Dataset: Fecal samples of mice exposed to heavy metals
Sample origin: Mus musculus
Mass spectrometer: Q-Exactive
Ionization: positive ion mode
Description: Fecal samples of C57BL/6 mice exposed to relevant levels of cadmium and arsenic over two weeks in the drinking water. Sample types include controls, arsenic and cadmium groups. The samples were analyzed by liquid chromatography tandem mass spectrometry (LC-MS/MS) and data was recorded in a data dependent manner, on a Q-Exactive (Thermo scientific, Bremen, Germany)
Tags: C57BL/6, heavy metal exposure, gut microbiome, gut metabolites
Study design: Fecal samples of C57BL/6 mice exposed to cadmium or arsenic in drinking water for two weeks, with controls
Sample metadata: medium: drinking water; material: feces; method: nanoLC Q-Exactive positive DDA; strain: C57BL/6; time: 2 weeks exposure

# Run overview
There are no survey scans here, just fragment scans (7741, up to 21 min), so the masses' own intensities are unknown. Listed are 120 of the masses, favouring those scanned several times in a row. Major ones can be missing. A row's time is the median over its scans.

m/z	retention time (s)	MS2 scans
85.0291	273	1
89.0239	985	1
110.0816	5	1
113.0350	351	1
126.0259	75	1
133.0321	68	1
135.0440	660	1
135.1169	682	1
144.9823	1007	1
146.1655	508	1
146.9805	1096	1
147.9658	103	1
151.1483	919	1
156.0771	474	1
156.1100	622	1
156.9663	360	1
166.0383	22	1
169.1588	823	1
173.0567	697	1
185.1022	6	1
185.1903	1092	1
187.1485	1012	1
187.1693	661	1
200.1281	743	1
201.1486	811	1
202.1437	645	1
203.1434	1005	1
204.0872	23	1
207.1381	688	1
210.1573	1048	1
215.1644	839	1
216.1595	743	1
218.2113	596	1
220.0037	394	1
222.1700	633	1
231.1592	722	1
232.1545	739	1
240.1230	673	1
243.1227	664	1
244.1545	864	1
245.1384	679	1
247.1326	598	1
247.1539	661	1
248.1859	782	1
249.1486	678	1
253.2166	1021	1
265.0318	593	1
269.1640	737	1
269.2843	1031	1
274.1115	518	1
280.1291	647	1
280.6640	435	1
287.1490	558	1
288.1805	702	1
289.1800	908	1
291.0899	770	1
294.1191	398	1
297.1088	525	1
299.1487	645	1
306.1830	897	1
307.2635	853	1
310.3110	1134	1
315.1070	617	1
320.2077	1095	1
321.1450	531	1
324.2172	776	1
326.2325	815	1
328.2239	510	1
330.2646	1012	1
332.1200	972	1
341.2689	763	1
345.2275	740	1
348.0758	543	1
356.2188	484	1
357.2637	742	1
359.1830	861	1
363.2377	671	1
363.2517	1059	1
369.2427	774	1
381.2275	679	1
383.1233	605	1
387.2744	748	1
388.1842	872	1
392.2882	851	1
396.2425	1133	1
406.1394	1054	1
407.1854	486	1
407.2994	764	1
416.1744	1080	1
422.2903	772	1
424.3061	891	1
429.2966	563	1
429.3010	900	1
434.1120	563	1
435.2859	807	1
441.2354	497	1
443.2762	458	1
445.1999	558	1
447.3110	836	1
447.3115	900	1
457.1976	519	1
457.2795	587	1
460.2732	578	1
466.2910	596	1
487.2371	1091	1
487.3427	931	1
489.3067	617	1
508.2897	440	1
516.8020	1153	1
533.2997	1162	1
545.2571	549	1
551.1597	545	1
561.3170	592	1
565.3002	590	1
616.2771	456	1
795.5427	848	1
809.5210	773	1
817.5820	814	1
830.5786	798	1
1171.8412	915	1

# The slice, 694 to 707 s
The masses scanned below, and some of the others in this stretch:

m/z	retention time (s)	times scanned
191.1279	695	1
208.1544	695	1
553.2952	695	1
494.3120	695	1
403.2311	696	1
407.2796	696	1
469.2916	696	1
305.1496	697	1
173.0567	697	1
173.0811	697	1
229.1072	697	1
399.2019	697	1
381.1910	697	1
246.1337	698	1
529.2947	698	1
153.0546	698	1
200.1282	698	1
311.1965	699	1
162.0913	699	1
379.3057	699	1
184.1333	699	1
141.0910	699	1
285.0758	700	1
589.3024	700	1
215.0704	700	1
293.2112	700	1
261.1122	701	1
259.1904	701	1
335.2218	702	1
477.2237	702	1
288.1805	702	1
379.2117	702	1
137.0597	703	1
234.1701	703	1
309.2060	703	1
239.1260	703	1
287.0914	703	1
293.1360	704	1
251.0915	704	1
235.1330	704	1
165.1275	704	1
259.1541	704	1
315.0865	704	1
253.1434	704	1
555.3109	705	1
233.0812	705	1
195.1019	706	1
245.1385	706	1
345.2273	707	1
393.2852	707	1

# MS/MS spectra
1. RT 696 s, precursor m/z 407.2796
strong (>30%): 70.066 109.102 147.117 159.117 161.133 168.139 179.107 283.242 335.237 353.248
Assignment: Precursor loses 3 H2O to 353.248. Low-mass fragments fit 161.133 C12H17+, 159.117 C12H15+, 147.117 C11H15+, 109.102 C8H13+, 70.066 C4H8N+. Often a marker: 70.066 (proline immonium); isomers are possible.

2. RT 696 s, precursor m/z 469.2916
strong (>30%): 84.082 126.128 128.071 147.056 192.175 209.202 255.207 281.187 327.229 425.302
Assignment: Ion formula probably C24H41N2O7+.
Fragment ions:
- 425.302 C23H41N2O5+
- 327.229 C17H31N2O4+
- 281.187 C15H25N2O3+
- 255.207 C14H27N2O2+
- 209.202 C13H25N2+
- 192.175 C13H22N+
- 147.056 C8H7N2O+
- 128.071 C6H10NO2+
- 126.128 C8H16N+
- 84.082 C5H10N+

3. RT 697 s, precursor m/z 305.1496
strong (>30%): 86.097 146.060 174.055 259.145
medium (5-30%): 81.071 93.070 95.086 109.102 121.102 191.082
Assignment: Ion C16H21N2O4+, likely [M+H]+ of C16H20N2O4; structure open. Likely class: Carboxylic acids and derivatives.
Fragment ions:
- 259.145 C15H19N2O2+
- 191.082 C10H11N2O2+
- 174.055 C10H8NO2+
- 146.060 C9H8NO+
- 121.102 C9H13+
- 109.102 C8H13+
- 95.086 C7H11+
- 93.070 C7H9+
- 86.097 C5H12N+
- 81.071 C6H9+
Possible structures for C16H20N2O4 [M+H]+ (probability):
- CCC(C)C(NC(=O)CC1C(=O)Nc2ccccc21)C(=O)O (in silico) (12%)
- none of these (88%)

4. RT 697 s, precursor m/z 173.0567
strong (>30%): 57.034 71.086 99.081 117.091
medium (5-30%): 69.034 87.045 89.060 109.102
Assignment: Low-mass fragments fit 89.060 C4H9O2+, 87.045 C4H7O2+, 69.034 C4H5O+, 57.034 C3H5O+.

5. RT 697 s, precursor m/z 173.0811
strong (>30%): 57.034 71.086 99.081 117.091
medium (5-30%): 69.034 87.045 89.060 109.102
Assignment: The ion is C8H13O4+. Possibly formed in the source.
Fragment ions:
- 117.091 C6H13O2+
- 99.081 C6H11O+
- 89.060 C4H9O2+
- 87.045 C4H7O2+
- 71.086 C5H11+
- 69.034 C4H5O+
- 57.034 C3H5O+

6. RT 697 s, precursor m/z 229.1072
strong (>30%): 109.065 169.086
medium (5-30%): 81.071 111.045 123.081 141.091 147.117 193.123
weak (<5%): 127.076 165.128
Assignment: Ion C11H17O5+, likely [M+H]+ of C11H16O5; structure open.
Fragment ions:
- 169.086 C9H13O3+
- 141.091 C8H13O2+
- 127.076 C7H11O2+
- 123.081 C8H11O+
- 111.045 C6H7O2+
- 109.065 C7H9O+
- 81.071 C6H9+

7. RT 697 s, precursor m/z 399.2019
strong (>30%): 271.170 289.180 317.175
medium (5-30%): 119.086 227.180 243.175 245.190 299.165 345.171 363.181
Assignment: Ion C20H31O8+, likely [M+H]+ of C20H30O8; structure open.
Fragment ions:
- 363.181 C20H27O6+
- 345.171 C20H25O5+
- 317.175 C19H25O4+
- 299.165 C19H23O3+
- 289.180 C18H25O3+
- 271.170 C18H23O2+
- 245.190 C17H25O+
- 243.175 C17H23O+
- 227.180 C17H23+
- 119.086 C9H11+

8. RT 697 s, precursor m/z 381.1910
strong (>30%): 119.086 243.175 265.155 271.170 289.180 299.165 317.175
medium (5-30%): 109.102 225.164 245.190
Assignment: Appears at about the same time as scan 7, and the two masses fit one molecule, C20H30O8, as [M+H]+ there and [M+H-H2O]+ here. So this ion is probably C20H29O7+.
Fragment ions:
- 317.175 C19H25O4+
- 299.165 C19H23O3+
- 289.180 C18H25O3+
- 271.170 C18H23O2+
- 245.190 C17H25O+
- 243.175 C17H23O+
- 225.164 C17H21+
- 119.086 C9H11+
- 109.102 C8H13+

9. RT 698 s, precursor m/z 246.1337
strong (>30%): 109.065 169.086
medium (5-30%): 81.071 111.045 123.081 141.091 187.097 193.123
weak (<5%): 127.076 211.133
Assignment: Elutes with scan 6, and together they fit one molecule, C11H16O5, as [M+H]+ there and [M+NH4]+ here. The ion is then C11H20NO5+.
Fragment ions:
- 187.097 C9H15O4+
- 169.086 C9H13O3+
- 141.091 C8H13O2+
- 127.076 C7H11O2+
- 123.081 C8H11O+
- 111.045 C6H7O2+
- 109.065 C7H9O+
- 81.071 C6H9+

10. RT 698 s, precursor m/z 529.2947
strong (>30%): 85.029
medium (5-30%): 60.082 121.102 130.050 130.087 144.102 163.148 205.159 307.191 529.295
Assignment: Low-mass fragments fit 163.148 C12H19+, 130.050 C5H8NO3+, 121.102 C9H13+, 85.029 C4H5O2+, 60.082 C3H10N+. Often a marker: 85.029 (the acylcarnitine marker); isomers are possible. Candidate ion formulas, none certain: C26H45N2O7S+ 0.26.

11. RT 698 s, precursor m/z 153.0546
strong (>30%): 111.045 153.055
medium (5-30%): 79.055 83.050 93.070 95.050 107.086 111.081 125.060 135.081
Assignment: The ion is C8H9O3+.
Fragment ions:
- 153.055 C8H9O3+ precursor
- 125.060 C7H9O2+
- 111.045 C6H7O2+
- 95.050 C6H7O+
- 83.050 C5H7O+
- 79.055 C6H7+

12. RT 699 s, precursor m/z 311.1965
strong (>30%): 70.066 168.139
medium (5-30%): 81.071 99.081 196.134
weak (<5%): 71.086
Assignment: Ion C16H27N2O4+, likely [M+H]+ of C16H26N2O4; structure open.
Fragment ions:
- 196.134 C11H18NO2+
- 168.139 C10H18NO+
- 99.081 C6H11O+
- 81.071 C6H9+
- 71.086 C5H11+
- 70.066 C4H8N+
Possible structures for C16H26N2O4 [M+H]+ (probability):
- CCCCCC(=O)N1CCCC1C(=O)N1CCCC1C(=O)O (in silico) (16%)
- none of these (84%)

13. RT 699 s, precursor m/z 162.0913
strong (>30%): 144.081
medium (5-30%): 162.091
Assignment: Ion C10H12NO+, likely [M+H]+ of C10H11NO; structure open. Likely class: Indoles and derivatives.
Fragment ions:
- 162.091 C10H12NO+ precursor
- 144.081 C10H10N+
Possible structures for C10H11NO [M+H]+ (probability):
- Indole-3-ethanol, OCCc1c[nH]c2ccccc12 (32%)
- 2-(2H-isoindol-5-yl)ethanol, OCCc1ccc2c[nH]cc2c1 (3%)
- none of these (65%)

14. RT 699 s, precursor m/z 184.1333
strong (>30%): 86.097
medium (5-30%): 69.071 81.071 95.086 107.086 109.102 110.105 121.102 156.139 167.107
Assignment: Ion C10H18NO2+, likely [M+H]+ of C10H17NO2; structure open.
Fragment ions:
- 167.107 C10H15O2+
- 156.139 C9H18NO+
- 121.102 C9H13+
- 109.102 C8H13+
- 107.086 C8H11+
- 95.086 C7H11+
- 86.097 C5H12N+
- 81.071 C6H9+
- 69.071 C5H9+

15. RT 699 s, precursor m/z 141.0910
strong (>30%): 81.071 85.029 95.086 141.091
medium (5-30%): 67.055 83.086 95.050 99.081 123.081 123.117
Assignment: Ion C8H13O2+, likely [M+H]+ of C8H12O2; structure open.
Fragment ions:
- 141.091 C8H13O2+ precursor
- 123.081 C8H11O+
- 99.081 C6H11O+
- 95.086 C7H11+
- 95.050 C6H7O+
- 85.029 C4H5O2+
- 83.086 C6H11+
- 81.071 C6H9+
- 67.055 C5H7+

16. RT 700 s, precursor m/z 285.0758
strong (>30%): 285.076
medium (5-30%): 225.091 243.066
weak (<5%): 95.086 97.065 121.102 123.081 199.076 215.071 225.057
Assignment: Ion formula probably C16H13O5+.
Fragment ions:
- 285.076 C16H13O5+ precursor
- 243.066 C14H11O4+
- 225.057 C14H9O3+
- 215.071 C13H11O3+
- 199.076 C13H11O2+

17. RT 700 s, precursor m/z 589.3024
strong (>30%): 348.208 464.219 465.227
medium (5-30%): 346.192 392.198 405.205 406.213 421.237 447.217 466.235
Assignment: Ion C33H41N4O6+, likely [M+H]+ of C33H40N4O6; structure open.
Fragment ions:
- 466.235 C26H32N3O5+
- 465.227 C28H33O6+
- 464.219 C26H30N3O5+
- 447.217 C28H31O5+
- 406.213 C24H28N3O3+
- 392.198 C23H26N3O3+
- 348.208 C22H26N3O+
- 346.192 C22H24N3O+
Possible structures for C33H40N4O6 [M+H]+ (probability):
- CC=C1C(=CC2=NC(=Cc3[nH]c(CC4NC(=O)C(CC)=C4C)c(C)c3CCC(=O)O)C(CCC(=O)O)=C2C)NC(=O)C1C (in silico) (13%)
- none of these (87%)

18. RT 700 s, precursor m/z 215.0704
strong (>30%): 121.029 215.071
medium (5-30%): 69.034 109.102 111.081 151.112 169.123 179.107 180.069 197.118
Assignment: Ion C13H11O3+, likely [M+H]+ of C13H10O3; structure open.
Fragment ions:
- 215.071 C13H11O3+ precursor
- 121.029 C7H5O2+
- 69.034 C4H5O+
Possible structures for C13H10O3 [M+H]+ (probability):
- 4,4'-Dihydroxybenzophenone, O=C(c1ccc(O)cc1)c1ccc(O)cc1 (28%)
- 2,4'-Dihydroxybenzophenone, O=C(c1ccc(O)cc1)c1ccccc1O (4%)
- none of these (68%)

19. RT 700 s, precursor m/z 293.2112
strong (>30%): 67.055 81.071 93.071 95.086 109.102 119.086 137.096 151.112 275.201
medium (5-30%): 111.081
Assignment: The ion is C18H29O3+.
Fragment ions:
- 275.201 C18H27O2+
- 151.112 C10H15O+
- 137.096 C9H13O+
- 119.086 C9H11+
- 111.081 C7H11O+
- 109.102 C8H13+
- 95.086 C7H11+
- 93.071 C7H9+
- 81.071 C6H9+
- 67.055 C5H7+

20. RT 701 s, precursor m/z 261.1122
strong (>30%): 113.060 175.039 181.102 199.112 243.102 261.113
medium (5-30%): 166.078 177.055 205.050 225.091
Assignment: The ion is C15H17O4+.
Fragment ions:
- 261.113 C15H17O4+ precursor
- 243.102 C15H15O3+
- 225.091 C15H13O2+
- 205.050 C11H9O4+
- 199.112 C14H15O+
- 181.102 C14H13+
- 177.055 C10H9O3+
- 175.039 C10H7O3+
- 166.078 C13H10+•
- 113.060 C6H9O2+

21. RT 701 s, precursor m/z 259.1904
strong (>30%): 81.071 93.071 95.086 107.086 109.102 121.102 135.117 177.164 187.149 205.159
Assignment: Ion C14H27O4+, likely [M+H]+ of C14H26O4; structure open.
Fragment ions:
- 205.159 C14H21O+
- 187.149 C14H19+
- 177.164 C13H21+
- 135.117 C10H15+
- 121.102 C9H13+
- 109.102 C8H13+
- 107.086 C8H11+
- 95.086 C7H11+
- 93.071 C7H9+
- 81.071 C6H9+

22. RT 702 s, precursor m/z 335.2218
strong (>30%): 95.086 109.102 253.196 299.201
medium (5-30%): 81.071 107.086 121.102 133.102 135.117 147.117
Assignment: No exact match. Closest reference: aphidicolin, CC1(CO)C(O)CCC2(C)C1CCC1CC3CC12CCC3(O)CO ([M+H-H2O]+ 321.2424), shifted by +13.9793 (+O -H2). Ion formula C20H31O4+. Treat the relationship as a lead only.
Fragment ions:
- 299.201 C20H27O2+
- 147.117 C11H15+
- 135.117 C10H15+
- 133.102 C10H13+
- 121.102 C9H13+
- 109.102 C8H13+
- 107.086 C8H11+
- 95.086 C7H11+
- 81.071 C6H9+

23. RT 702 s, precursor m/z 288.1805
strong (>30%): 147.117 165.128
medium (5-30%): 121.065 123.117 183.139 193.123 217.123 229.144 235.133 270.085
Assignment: Ion formula probably C14H26NO5+.
Fragment ions:
- 235.133 C14H19O3+
- 229.144 C12H21O4+
- 217.123 C14H17O2+
- 193.123 C12H17O2+
- 183.139 C11H19O2+
- 165.128 C11H17O+
- 147.117 C11H15+
- 123.117 C9H15+
- 121.065 C8H9O+

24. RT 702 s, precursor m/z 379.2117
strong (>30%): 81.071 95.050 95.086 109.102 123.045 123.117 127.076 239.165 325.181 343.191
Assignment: Ion C21H31O6+; neutral C21H30O6, RDBE 7; structure open.
Fragment ions:
- 343.191 C21H27O4+
- 325.181 C21H25O3+
- 239.165 C14H23O3+
- 127.076 C7H11O2+
- 123.117 C9H15+
- 123.045 C7H7O2+
- 109.102 C8H13+
- 95.086 C7H11+
- 95.050 C6H7O+
- 81.071 C6H9+

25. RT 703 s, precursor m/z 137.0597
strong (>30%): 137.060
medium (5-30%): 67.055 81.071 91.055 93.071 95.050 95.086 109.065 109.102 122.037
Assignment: Ion C8H9O2+, likely [M+H]+ of C8H8O2; structure open.
Fragment ions:
- 137.060 C8H9O2+ precursor
- 122.037 C7H6O2+•
- 109.065 C7H9O+
- 95.050 C6H7O+
- 93.071 C7H9+
- 91.055 C7H7+
- 81.071 C6H9+
- 67.055 C5H7+
Possible structures for C8H8O2 [M+H]+ (probability):
- Phenylacetic acid, O=C(O)Cc1ccccc1 (9%)
- 4-Hydroxyphenylacetaldehyde, O=CCc1ccc(O)cc1 (4%)
- none of these (87%)

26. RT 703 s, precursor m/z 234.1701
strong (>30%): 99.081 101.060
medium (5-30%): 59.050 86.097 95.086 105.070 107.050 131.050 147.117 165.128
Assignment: Ion C11H24NO4+, likely [M+NH4]+ of C11H20O4; structure open.
Fragment ions:
- 107.050 C7H7O+
- 105.070 C8H9+
- 101.060 C5H9O2+
- 99.081 C6H11O+
- 95.086 C7H11+
- 59.050 C3H7O+

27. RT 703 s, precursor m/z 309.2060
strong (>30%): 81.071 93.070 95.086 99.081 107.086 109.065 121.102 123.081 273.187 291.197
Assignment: Precursor loses H2O to 291.197, 2 H2O to 273.187. Low-mass fragments fit 121.102 C9H13+, 107.086 C8H11+, 99.081 C6H11O+, 95.086 C7H11+, 93.070 C7H9+, 81.071 C6H9+.

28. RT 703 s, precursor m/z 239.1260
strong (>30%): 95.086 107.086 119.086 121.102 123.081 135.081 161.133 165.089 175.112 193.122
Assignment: Ion formula probably C11H20NaO4+.
Fragment ions:
- 165.089 C8H14NaO2+
- 135.081 C9H11O+
- 123.081 C8H11O+
- 121.102 C9H13+
- 119.086 C9H11+
- 107.086 C8H11+
- 95.086 C7H11+
Possible structures for C11H20O4 [M+Na]+ (probability):
- Dimethyl azelate, COC(=O)CCCCCCCC(=O)OC (25%)
- none of these (75%)

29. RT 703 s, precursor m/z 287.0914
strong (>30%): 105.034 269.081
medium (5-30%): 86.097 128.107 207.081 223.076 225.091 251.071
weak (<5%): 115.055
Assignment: Ion C16H15O5+, likely [M+H]+ of C16H14O5; structure open.
Fragment ions:
- 269.081 C16H13O4+
- 251.071 C16H11O3+
- 225.091 C15H13O2+
- 223.076 C15H11O2+
- 207.081 C15H11O+
- 115.055 C9H7+
- 105.034 C7H5O+

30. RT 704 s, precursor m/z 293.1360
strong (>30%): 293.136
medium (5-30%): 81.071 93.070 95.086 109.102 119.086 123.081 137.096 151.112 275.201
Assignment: Ion C14H22NaO5+, likely [M+Na]+ of C14H22O5; structure open.
Fragment ions:
- 293.136 C14H22NaO5+ precursor
- 151.112 C10H15O+
- 137.096 C9H13O+
- 123.081 C8H11O+
- 119.086 C9H11+
- 109.102 C8H13+
- 95.086 C7H11+
- 93.070 C7H9+
- 81.071 C6H9+

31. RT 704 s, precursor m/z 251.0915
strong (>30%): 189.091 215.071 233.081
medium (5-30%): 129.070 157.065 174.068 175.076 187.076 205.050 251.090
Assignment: Ion C13H15O5+, likely [M+H]+ of C13H14O5; structure open.
Fragment ions:
- 251.090 C13H15O5+ precursor
- 233.081 C13H13O4+
- 215.071 C13H11O3+
- 205.050 C11H9O4+
- 189.091 C12H13O2+
- 187.076 C12H11O2+
- 175.076 C11H11O2+
- 174.068 C11H10O2+•
- 157.065 C11H9O+
- 129.070 C10H9+

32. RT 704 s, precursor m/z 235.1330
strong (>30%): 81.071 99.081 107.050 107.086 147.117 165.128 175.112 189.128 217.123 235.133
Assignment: The ion is C14H19O3+.
Fragment ions:
- 235.133 C14H19O3+ precursor
- 217.123 C14H17O2+
- 189.128 C13H17O+
- 175.112 C12H15O+
- 165.128 C11H17O+
- 147.117 C11H15+
- 107.086 C8H11+
- 107.050 C7H7O+
- 99.081 C6H11O+
- 81.071 C6H9+

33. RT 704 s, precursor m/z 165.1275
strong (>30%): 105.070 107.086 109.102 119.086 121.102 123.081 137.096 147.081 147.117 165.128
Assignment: The ion is best explained as C11H17O+.
Fragment ions:
- 165.128 C11H17O+ precursor
- 147.117 C11H15+
- 137.096 C9H13O+
- 123.081 C8H11O+
- 121.102 C9H13+
- 119.086 C9H11+
- 109.102 C8H13+
- 107.086 C8H11+
- 105.070 C8H9+

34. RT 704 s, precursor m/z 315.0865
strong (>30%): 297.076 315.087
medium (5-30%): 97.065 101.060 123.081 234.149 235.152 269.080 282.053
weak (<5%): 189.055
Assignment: Ion C17H15O6+, likely [M+H]+ of C17H14O6; structure open.
Fragment ions:
- 315.087 C17H15O6+ precursor
- 297.076 C17H13O5+
- 189.055 C11H9O3+
- 101.060 C5H9O2+
- 97.065 C6H9O+

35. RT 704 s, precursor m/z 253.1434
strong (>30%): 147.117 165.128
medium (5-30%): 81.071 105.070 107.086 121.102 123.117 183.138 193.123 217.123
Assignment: The ion is C14H21O4+.
Fragment ions:
- 217.123 C14H17O2+
- 193.123 C12H17O2+
- 183.138 C11H19O2+
- 165.128 C11H17O+
- 147.117 C11H15+
- 123.117 C9H15+
- 121.102 C9H13+
- 107.086 C8H11+
- 105.070 C8H9+
- 81.071 C6H9+

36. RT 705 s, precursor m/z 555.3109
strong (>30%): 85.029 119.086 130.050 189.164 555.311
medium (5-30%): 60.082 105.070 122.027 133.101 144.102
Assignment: Low-mass fragments fit 133.101 C10H13+, 130.050 C5H8NO3+, 119.086 C9H11+, 105.070 C8H9+, 85.029 C4H5O2+, 60.082 C3H10N+. Often a marker: 85.029 (the acylcarnitine marker); isomers are possible. Candidate ion formulas, none certain: C28H47N2O7S+ 0.15.

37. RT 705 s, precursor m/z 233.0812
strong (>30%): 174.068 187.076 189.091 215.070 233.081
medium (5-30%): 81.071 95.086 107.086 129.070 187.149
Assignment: Appears at about the same time as scan 31, and together they fit one molecule, C13H14O5, as [M+H]+ there and [M+H-H2O]+ here. The ion is then C13H13O4+.
Fragment ions:
- 233.081 C13H13O4+ precursor
- 215.070 C13H11O3+
- 189.091 C12H13O2+
- 187.076 C12H11O2+
- 174.068 C11H10O2+•
- 129.070 C10H9+
- 81.071 C6H9+

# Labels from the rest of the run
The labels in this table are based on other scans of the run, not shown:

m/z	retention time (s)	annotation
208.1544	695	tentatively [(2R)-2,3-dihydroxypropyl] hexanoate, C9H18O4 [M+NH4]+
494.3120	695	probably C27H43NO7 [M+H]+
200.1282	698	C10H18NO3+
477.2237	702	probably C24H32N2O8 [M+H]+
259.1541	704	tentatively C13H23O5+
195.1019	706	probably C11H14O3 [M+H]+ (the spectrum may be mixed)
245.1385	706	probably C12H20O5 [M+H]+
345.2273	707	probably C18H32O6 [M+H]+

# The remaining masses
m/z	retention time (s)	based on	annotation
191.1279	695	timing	probably [M+H]+ of the molecule that gives 208.1544 (tentatively [(2R)-2,3-dihydroxypropyl] hexanoate)
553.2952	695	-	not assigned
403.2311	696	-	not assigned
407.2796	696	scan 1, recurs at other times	not assigned (perhaps background, or a peak's tail)
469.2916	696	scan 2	tentatively C24H41N2O7+
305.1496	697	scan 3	probably C16H20N2O4 [M+H]+
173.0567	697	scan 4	not assigned
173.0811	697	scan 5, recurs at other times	C8H13O4+ (perhaps background, or a peak's tail)
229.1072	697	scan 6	probably C11H16O5 [M+H]+
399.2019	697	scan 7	probably C20H30O8 [M+H]+
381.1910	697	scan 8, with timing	probably [M+H-H2O]+ of the molecule that gives 399.2019 (C20H30O8)
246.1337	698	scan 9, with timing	probably [M+NH4]+ of the molecule that gives 229.1072 (C11H16O5)
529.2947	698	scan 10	not assigned
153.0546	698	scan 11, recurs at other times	C8H9O3+ (perhaps background, or a peak's tail)
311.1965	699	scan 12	probably C16H26N2O4 [M+H]+
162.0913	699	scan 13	probably C10H11NO [M+H]+
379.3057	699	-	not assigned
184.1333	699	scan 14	probably C10H17NO2 [M+H]+
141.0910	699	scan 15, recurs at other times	probably C8H12O2 [M+H]+ (perhaps background, or a peak's tail)
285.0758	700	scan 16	tentatively C16H13O5+
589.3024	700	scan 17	probably C33H40N4O6 [M+H]+
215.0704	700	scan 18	probably C13H10O3 [M+H]+
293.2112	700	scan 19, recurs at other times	C18H29O3+ (perhaps background, or a peak's tail)
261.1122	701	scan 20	C15H17O4+
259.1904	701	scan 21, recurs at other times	probably C14H26O4 [M+H]+ (perhaps background, or a peak's tail)
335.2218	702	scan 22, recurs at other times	C20H31O4+ (perhaps background, or a peak's tail)
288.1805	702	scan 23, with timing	probably [M+NH4]+ of the molecule that gives 293.1360 (C14H22O5)
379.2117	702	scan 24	C21H31O6+
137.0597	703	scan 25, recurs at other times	probably C8H8O2 [M+H]+ (perhaps background, or a peak's tail)
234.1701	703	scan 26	probably C11H20O4 [M+NH4]+
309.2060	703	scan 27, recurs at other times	not assigned (perhaps background, or a peak's tail)
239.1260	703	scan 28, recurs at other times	tentatively C11H20NaO4+ (perhaps background, or a peak's tail)
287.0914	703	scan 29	probably C16H14O5 [M+H]+
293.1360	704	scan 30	probably C14H22O5 [M+Na]+
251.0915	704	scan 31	probably C13H14O5 [M+H]+
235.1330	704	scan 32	C14H19O3+
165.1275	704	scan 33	C11H17O+
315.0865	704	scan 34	probably C17H14O6 [M+H]+
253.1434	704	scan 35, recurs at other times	C14H21O4+ (perhaps background, or a peak's tail)
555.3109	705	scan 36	not assigned
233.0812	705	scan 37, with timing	probably [M+H-H2O]+ of the molecule that gives 251.0915 (C13H14O5)
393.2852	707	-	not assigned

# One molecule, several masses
- At 695 s, 2 masses probably come from one molecule, tentatively [(2R)-2,3-dihydroxypropyl] hexanoate (C9H18O4): 208.1544 [M+NH4]+ and 191.1279 [M+H]+.
- At 697 s, 2 masses probably come from one molecule, C11H16O5: 229.1072 [M+H]+ and 246.1337 [M+NH4]+.
- At 697 s, 2 masses probably come from one molecule, C20H30O8: 399.2019 [M+H]+ and 381.1910 [M+H-H2O]+.
- At 704 s, 2 masses probably come from one molecule, C14H22O5: 293.1360 [M+Na]+ and 288.1805 [M+NH4]+.
- At 704 s, 2 masses probably come from one molecule, C13H14O5: 251.0915 [M+H]+ and 233.0812 [M+H-H2O]+.